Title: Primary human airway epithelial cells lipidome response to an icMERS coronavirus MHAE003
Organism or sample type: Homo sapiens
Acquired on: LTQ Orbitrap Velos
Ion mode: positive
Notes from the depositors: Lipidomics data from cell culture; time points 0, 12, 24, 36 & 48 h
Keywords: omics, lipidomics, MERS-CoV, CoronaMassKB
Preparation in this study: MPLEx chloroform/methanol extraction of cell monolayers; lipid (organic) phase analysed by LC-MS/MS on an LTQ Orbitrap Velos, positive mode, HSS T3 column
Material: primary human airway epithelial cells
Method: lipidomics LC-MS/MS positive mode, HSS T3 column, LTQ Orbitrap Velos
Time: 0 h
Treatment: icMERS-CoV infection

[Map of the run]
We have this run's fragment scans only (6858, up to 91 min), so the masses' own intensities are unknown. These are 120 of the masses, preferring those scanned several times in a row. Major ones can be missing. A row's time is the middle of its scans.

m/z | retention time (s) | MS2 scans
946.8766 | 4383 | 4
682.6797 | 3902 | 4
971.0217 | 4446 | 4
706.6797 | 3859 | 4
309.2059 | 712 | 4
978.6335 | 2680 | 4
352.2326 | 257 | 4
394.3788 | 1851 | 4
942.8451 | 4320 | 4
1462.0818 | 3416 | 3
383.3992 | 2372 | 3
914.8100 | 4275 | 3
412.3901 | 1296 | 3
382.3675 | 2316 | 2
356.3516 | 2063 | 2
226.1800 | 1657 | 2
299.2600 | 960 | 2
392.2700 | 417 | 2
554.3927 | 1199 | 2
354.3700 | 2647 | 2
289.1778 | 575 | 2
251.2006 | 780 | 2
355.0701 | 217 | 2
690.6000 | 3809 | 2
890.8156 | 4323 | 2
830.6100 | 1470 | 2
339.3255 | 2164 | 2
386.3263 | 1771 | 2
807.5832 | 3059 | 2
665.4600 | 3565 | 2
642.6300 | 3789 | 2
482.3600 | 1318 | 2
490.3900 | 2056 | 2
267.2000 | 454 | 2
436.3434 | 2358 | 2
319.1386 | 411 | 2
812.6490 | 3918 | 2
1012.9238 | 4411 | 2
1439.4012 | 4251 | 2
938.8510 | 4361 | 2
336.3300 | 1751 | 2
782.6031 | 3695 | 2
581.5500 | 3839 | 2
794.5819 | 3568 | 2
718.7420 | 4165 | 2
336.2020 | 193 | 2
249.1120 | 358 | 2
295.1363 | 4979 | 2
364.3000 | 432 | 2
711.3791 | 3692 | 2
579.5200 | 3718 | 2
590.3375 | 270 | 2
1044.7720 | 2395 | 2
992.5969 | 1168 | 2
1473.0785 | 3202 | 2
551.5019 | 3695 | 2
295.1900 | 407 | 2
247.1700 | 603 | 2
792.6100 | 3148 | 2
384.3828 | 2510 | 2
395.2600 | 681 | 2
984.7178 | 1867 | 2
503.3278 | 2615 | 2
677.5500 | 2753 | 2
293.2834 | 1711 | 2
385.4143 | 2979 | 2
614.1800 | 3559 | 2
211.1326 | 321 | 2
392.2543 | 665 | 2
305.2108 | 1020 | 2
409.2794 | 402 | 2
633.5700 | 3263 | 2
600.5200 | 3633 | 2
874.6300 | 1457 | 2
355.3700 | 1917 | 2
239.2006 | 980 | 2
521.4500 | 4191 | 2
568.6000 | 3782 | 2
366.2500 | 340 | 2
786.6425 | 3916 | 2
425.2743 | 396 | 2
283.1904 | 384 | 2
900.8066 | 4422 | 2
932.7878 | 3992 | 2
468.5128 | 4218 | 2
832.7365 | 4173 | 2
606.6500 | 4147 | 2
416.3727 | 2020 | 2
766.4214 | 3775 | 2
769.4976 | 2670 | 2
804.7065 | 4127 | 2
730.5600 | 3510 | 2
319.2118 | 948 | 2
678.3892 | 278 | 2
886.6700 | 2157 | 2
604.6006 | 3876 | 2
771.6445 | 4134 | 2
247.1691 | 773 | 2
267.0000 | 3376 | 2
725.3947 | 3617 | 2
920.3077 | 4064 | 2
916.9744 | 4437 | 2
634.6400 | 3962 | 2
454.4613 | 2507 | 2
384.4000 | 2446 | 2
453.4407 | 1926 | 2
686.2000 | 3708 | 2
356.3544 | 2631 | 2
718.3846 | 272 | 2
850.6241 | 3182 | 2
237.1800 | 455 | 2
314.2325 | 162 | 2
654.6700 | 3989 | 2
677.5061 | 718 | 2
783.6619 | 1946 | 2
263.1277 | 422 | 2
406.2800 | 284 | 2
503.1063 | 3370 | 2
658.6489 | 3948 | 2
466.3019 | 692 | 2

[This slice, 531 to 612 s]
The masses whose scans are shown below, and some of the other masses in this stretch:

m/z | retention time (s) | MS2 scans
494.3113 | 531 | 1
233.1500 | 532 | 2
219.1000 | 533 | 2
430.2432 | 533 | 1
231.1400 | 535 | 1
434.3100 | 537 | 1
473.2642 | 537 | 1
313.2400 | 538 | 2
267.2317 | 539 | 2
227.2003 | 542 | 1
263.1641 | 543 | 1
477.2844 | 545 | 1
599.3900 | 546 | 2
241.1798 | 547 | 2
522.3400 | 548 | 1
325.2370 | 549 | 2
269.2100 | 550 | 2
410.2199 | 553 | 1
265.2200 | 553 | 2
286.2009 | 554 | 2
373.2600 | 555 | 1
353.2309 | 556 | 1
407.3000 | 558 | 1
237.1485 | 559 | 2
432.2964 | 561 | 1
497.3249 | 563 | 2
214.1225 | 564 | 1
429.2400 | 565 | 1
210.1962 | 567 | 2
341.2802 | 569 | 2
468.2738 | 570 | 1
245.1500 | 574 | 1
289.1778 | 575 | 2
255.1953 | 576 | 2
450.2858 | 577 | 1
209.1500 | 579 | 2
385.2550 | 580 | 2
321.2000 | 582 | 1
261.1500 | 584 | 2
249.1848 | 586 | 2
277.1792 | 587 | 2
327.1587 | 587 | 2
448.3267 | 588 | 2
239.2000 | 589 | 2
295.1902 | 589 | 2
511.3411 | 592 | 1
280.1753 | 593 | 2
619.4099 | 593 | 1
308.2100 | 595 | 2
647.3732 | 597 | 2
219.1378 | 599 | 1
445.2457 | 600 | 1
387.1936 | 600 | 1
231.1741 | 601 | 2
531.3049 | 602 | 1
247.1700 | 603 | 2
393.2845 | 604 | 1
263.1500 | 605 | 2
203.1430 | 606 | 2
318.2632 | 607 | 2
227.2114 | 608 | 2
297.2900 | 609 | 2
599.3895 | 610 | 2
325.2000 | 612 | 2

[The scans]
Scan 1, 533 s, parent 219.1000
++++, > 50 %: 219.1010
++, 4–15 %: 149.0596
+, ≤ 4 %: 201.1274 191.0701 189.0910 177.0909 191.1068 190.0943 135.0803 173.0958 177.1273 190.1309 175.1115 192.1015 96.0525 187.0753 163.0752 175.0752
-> Ion C13H15O3+, likely [M+H]+ of C13H14O3; structure open. Estimated probability 0.76.
Fragment ions: 135.0803 C9H11O+ loss of C4H4O2; 149.0596 C9H9O2+ loss of C4H6O; 163.0752 C10H11O2+ loss of C3H4O; 173.0958 C12H13O+ loss of CH2O2; 175.0752 C11H11O2+ loss of C2H4O; 175.1115 C12H15O+ loss of CO2; 177.0909 C11H13O2+ loss of C2H2O; 187.0753 C12H11O2+ loss of CH4O; 189.0910 C12H13O2+ loss of CH2O; 191.0701 C11H11O3+ loss of C2H4; 191.1068 C12H15O2+ loss of CO; 219.1010 precursor

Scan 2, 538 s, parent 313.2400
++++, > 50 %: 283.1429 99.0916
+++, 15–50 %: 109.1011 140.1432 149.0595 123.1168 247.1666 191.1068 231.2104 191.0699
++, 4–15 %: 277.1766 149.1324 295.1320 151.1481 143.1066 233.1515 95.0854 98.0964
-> Small ions: 151.1481 C11H19+, 149.1324 C11H17+, 140.1432 C9H18N+, 123.1168 C9H15+, 109.1011 C8H13+, 99.0916 C5H11N2+, 98.0964 C6H12N+, 95.0854 C7H11+. Formula: undetermined. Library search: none.

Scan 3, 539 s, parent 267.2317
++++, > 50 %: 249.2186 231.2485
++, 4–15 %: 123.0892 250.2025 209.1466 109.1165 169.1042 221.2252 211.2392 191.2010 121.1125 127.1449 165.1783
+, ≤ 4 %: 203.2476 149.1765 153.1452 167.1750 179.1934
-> Tentative composition C17H31O2+. This scan alone may not settle the call.

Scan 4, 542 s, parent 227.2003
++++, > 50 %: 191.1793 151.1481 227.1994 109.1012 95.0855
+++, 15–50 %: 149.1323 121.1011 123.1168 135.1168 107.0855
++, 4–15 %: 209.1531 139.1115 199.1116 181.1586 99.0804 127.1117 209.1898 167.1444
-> Ion formula C14H27O2+; adduct and structure open. Estimated probability 1.00.
Fragment ions: 95.0855 C7H11+; 99.0804 C6H11O+; 107.0855 C8H11+; 109.1012 C8H13+; 121.1011 C9H13+; 123.1168 C9H15+; 127.1117 C8H15O+; 139.1115 C9H15O+ loss of C5H12O; 149.1323 C11H17+; 151.1481 C11H19+ loss of C3H8O2; 181.1586 C12H21O+ loss of C2H6O; 191.1793 C14H23+ loss of 2 H2O; 209.1898 C14H25O+ loss of H2O; 227.1994 precursor

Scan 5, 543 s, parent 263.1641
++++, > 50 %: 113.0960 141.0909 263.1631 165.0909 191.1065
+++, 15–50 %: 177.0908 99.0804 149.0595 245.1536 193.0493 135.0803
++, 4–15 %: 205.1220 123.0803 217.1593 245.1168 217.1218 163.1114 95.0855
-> Ion C16H23O3+, likely [M+H]+ of C16H22O3; structure open. Estimated probability 0.95.
Fragment ions: 95.0855 C7H11+; 99.0804 C6H11O+; 113.0960 C7H13O+; 123.0803 C8H11O+; 135.0803 C9H11O+; 141.0909 C8H13O2+; 149.0595 C9H9O2+; 163.1114 C11H15O+; 165.0909 C10H13O2+ loss of C6H10O; 177.0908 C11H13O2+ loss of C5H10O; 191.1065 C12H15O2+ loss of C4H8O; 205.1220 C13H17O2+ loss of C3H6O; 217.1218 C14H17O2+ loss of C2H6O; 217.1593 C15H21O+ loss of CH2O2; 245.1536 C16H21O2+ loss of H2O; 263.1631 precursor

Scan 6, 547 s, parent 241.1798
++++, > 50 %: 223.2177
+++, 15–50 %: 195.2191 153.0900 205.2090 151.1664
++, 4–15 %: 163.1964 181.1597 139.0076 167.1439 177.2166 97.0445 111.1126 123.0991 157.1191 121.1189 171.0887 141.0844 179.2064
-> Ion formula C14H25O3+; adduct and structure open. This scan alone may not settle the call. Some main peaks are unassigned, so the spectrum may be mixed.

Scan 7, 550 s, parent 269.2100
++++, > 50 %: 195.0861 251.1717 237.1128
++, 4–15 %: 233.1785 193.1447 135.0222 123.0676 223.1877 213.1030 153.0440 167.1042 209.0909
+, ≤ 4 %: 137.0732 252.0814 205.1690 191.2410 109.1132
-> Ion formula C16H29O3+; adduct and structure open. This scan alone may not settle the call. Some main peaks are unassigned, so the spectrum may be mixed.

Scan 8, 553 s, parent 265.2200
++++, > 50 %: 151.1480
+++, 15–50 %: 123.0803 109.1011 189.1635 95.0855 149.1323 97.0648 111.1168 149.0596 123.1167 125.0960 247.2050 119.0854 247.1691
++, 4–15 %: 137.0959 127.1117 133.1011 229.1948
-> Formula: undetermined. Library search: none.

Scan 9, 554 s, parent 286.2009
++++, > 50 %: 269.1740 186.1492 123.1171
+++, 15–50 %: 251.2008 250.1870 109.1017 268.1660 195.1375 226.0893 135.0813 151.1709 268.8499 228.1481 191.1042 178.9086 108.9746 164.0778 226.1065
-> Ion formula C15H28NO4+; adduct and structure open.

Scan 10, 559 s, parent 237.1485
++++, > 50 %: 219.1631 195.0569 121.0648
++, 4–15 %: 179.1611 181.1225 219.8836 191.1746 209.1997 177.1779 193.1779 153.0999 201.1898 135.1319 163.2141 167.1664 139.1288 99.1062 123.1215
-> Tentative composition C14H21O3+. This scan alone may not settle the call. Some main peaks are unassigned, so the spectrum may be mixed.

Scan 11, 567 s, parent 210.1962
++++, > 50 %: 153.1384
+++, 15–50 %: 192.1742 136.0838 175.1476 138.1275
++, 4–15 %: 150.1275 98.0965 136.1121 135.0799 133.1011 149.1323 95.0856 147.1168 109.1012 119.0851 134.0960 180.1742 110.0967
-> Ion C12H24N3+, likely [M+H]+ of C12H23N3; structure open. This scan alone may not settle the call. Estimated probability 0.79.
Fragment ions: 95.0856 C7H11+; 98.0965 C6H12N+; 109.1012 C8H13+; 110.0967 C7H12N+; 136.1121 C9H14N+ loss of C3H10N2; 138.1275 C9H16N+ loss of C3H8N2; 149.1323 C11H17+ loss of CH7N3; 150.1275 C10H16N+ loss of C2H8N2; 153.1384 C9H17N2+ loss of C3H7N

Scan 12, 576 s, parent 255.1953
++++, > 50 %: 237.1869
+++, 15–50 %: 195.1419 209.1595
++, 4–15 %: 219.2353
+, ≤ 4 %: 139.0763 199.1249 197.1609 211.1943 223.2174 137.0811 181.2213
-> Tentative composition C15H27O3+.

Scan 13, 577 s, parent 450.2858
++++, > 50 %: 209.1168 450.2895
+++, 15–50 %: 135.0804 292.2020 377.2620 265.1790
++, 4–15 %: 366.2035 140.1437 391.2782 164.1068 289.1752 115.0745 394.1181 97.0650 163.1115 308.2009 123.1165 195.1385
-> Small ions: 140.1437 C9H18N+, 123.1165 C9H15+, 97.0650 C6H9O+. Formula: undetermined. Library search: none.

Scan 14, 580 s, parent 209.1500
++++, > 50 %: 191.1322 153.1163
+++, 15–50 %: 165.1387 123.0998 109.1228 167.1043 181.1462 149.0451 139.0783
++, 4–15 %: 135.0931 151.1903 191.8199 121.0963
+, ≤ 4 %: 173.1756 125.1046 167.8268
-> Neutral losses: C3H6 to 167.1043. Formula: undetermined. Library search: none.

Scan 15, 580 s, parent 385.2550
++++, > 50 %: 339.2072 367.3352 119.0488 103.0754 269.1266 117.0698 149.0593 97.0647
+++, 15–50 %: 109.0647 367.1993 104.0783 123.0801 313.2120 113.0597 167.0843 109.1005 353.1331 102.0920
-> Small ions: 117.0698 C9H9+, 109.1005 C8H13+, 102.0920 C5H12NO+. Formula: undetermined. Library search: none.

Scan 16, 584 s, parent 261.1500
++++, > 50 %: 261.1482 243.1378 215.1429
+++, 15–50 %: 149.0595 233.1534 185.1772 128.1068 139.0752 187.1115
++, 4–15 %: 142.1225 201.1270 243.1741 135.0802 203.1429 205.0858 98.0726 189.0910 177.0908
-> Likely calcium adduct ion: CaC13H23N3+. Estimated probability 0.59.

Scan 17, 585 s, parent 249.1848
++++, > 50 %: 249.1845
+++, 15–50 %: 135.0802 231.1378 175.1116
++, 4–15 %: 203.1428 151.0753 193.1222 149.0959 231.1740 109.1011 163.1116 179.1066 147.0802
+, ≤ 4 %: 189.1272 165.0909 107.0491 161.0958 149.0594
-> Ion C16H25O2+, likely [M+H]+ of C16H24O2; structure open. Estimated probability 0.98.
Fragment ions: 107.0491 C7H7O+; 109.1011 C8H13+; 135.0802 C9H11O+; 147.0802 C10H11O+; 149.0594 C9H9O2+; 149.0959 C10H13O+; 151.0753 C9H11O2+ loss of C7H14; 161.0958 C11H13O+ loss of C5H12O; 163.1116 C11H15O+ loss of C5H10O; 165.0909 C10H13O2+ loss of C6H12; 175.1116 C12H15O+ loss of C4H10O; 179.1066 C11H15O2+ loss of C5H10; 189.1272 C13H17O+ loss of C3H8O; 193.1222 C12H17O2+ loss of C4H8; 203.1428 C14H19O+ loss of C2H6O; 231.1740 C16H23O+ loss of H2O; 249.1845 precursor

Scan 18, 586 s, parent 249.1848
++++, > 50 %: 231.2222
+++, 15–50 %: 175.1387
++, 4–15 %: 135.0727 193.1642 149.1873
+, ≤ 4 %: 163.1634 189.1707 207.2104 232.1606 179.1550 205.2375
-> Ion formula C16H25O2+; adduct and structure open. This scan alone may not settle the call. Some main peaks are unassigned, so the spectrum may be mixed.

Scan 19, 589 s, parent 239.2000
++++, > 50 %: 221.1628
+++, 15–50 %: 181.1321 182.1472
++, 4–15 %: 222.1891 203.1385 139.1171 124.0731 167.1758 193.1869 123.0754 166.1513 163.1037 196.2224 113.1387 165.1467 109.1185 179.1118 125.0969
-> Tentative composition C15H27O2+. This scan alone may not settle the call. Some main peaks are unassigned, so the spectrum may be mixed.

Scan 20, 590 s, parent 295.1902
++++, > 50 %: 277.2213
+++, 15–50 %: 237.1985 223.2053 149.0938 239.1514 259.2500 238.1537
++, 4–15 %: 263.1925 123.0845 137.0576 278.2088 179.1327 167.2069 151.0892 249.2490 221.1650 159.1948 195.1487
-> Tentative composition C17H27O4+. This scan alone may not settle the call. Some main peaks are unassigned, so the spectrum may be mixed.

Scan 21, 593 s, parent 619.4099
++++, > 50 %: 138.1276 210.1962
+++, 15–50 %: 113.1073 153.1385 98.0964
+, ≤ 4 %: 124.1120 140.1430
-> Small ions: 153.1385 C9H17N2+, 138.1276 C9H16N+, 113.1073 C6H13N2+, 98.0964 C6H12N+. Formula: undetermined. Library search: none.

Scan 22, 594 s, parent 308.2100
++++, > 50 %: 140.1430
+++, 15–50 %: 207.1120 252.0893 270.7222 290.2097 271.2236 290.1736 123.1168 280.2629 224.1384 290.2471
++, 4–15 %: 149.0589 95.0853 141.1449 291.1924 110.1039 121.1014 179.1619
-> Small ions: 140.1430 C9H18N+, 123.1168 C9H15+, 121.1014 C9H13+, 95.0853 C7H11+. Formula: undetermined. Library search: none.

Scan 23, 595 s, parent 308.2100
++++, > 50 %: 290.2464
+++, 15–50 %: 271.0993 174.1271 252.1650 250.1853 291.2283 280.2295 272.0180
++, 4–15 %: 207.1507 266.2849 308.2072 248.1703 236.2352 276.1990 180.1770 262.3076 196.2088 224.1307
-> Small ions: 174.1271 C12H16N+. Formula: undetermined. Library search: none.

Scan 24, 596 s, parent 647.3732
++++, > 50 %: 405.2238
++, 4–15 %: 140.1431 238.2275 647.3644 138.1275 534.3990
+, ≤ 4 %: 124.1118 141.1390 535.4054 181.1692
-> Small ions: 140.1431 C9H18N+, 138.1275 C9H16N+. Formula: undetermined. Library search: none.

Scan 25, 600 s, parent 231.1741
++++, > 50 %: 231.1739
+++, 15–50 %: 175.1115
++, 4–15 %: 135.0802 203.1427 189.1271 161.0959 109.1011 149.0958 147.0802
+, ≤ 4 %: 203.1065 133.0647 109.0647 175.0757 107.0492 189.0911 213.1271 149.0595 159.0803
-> Ion formula C16H23O+; adduct and structure open. Estimated probability 0.99.
Fragment ions: 107.0492 C7H7O+; 109.0647 C7H9O+; 109.1011 C8H13+; 133.0647 C9H9O+ loss of C7H14; 135.0802 C9H11O+ loss of C7H12; 147.0802 C10H11O+ loss of C6H12; 149.0958 C10H13O+ loss of C6H10; 161.0959 C11H13O+ loss of C5H10; 175.1115 C12H15O+ loss of C4H8; 189.1271 C13H17O+ loss of C3H6; 203.1427 C14H19O+ loss of C2H4; 231.1739 precursor

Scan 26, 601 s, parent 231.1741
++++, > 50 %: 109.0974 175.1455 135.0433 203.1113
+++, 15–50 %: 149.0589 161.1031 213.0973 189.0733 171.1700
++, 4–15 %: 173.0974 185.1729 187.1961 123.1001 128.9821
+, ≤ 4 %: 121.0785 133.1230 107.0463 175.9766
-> Ion formula C16H23O+; adduct and structure open. This scan alone may not settle the call. Some main peaks are unassigned, so the spectrum may be mixed.

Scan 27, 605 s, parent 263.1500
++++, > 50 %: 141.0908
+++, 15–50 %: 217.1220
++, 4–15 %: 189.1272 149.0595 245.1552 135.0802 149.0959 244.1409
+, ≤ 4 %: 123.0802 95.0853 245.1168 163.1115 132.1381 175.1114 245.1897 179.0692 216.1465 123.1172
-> Formula candidates: C13H19N4O2+ 0.24. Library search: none.

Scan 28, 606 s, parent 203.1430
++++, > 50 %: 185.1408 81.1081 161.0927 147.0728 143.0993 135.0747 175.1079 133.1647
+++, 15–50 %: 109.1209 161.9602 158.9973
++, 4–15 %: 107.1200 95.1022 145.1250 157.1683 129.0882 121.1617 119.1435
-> Ion formula C14H19O+; adduct and structure open. This scan alone may not settle the call. Some main peaks are unassigned, so the spectrum may be mixed.

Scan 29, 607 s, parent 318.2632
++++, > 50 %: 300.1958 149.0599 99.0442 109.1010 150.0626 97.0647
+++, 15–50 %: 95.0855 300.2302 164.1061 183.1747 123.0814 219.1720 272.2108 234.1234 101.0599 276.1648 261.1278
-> Small ions: 109.1010 C8H13+, 101.0599 C5H9O2+, 99.0442 C5H7O2+, 95.0855 C7H11+. Formula: undetermined. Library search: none.

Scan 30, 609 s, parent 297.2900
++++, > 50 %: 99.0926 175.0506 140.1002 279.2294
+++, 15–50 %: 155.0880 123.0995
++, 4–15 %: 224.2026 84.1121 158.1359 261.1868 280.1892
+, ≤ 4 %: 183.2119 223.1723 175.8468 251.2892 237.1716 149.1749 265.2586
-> Ion formula C18H37N2O+; adduct and structure open. This scan alone may not settle the call. Some main peaks are unassigned, so the spectrum may be mixed.

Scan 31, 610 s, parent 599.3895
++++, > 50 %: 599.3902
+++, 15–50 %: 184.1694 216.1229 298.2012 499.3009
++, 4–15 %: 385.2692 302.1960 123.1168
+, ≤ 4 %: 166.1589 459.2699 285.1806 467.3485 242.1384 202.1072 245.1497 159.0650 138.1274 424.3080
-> Small ions: 166.1589 C11H20N+, 123.1168 C9H15+. Formula candidates: C31H55N2O9+ 0.14. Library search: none.

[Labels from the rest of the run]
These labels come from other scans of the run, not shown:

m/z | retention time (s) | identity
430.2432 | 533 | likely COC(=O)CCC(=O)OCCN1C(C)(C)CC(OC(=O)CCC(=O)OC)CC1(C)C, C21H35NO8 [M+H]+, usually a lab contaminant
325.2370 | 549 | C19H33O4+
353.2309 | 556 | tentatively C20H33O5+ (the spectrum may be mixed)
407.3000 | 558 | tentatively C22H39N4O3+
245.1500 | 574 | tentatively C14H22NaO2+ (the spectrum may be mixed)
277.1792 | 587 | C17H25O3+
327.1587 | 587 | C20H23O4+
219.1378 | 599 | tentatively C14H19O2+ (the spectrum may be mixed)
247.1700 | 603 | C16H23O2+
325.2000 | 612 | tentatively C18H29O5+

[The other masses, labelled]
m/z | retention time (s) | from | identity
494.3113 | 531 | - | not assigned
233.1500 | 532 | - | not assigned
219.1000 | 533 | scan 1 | probably C13H14O3 [M+H]+
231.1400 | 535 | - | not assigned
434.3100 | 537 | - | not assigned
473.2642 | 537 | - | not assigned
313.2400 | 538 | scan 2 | not assigned
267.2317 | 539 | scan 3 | tentatively C17H31O2+
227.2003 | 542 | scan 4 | C14H27O2+
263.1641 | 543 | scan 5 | probably C16H22O3 [M+H]+
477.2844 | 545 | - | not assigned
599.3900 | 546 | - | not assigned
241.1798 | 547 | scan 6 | probably C14H25O3+ (the spectrum may be mixed)
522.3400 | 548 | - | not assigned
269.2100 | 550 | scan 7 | probably C16H29O3+ (the spectrum may be mixed)
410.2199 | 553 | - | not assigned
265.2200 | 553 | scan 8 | not assigned
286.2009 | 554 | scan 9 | probably C15H28NO4+
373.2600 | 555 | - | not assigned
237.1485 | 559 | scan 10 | tentatively C14H21O3+ (the spectrum may be mixed)
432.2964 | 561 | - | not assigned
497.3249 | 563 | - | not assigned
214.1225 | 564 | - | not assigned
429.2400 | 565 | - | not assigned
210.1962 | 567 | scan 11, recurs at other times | probably C12H23N3 [M+H]+ (perhaps background, or a peak's tail)
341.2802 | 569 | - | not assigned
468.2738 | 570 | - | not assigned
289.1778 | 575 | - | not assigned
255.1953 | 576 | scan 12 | tentatively C15H27O3+
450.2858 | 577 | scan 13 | not assigned
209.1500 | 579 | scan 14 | not assigned
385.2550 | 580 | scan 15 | not assigned
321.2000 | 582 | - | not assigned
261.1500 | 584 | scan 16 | probably a calcium adduct ion
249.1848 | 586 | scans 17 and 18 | probably C16H24O2 [M+H]+
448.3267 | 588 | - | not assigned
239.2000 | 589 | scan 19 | tentatively C15H27O2+ (the spectrum may be mixed)
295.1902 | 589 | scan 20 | tentatively C17H27O4+ (the spectrum may be mixed)
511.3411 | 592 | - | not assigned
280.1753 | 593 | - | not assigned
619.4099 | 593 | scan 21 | not assigned
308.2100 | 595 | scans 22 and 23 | not assigned
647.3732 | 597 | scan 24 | not assigned
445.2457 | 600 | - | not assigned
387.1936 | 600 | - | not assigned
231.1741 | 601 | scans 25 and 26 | C16H23O+
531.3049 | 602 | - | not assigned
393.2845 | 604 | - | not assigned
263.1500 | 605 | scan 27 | not assigned
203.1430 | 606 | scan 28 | probably C14H19O+ (the spectrum may be mixed)
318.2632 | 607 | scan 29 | not assigned
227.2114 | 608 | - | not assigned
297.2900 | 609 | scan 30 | probably C18H37N2O+ (the spectrum may be mixed)
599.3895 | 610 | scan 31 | not assigned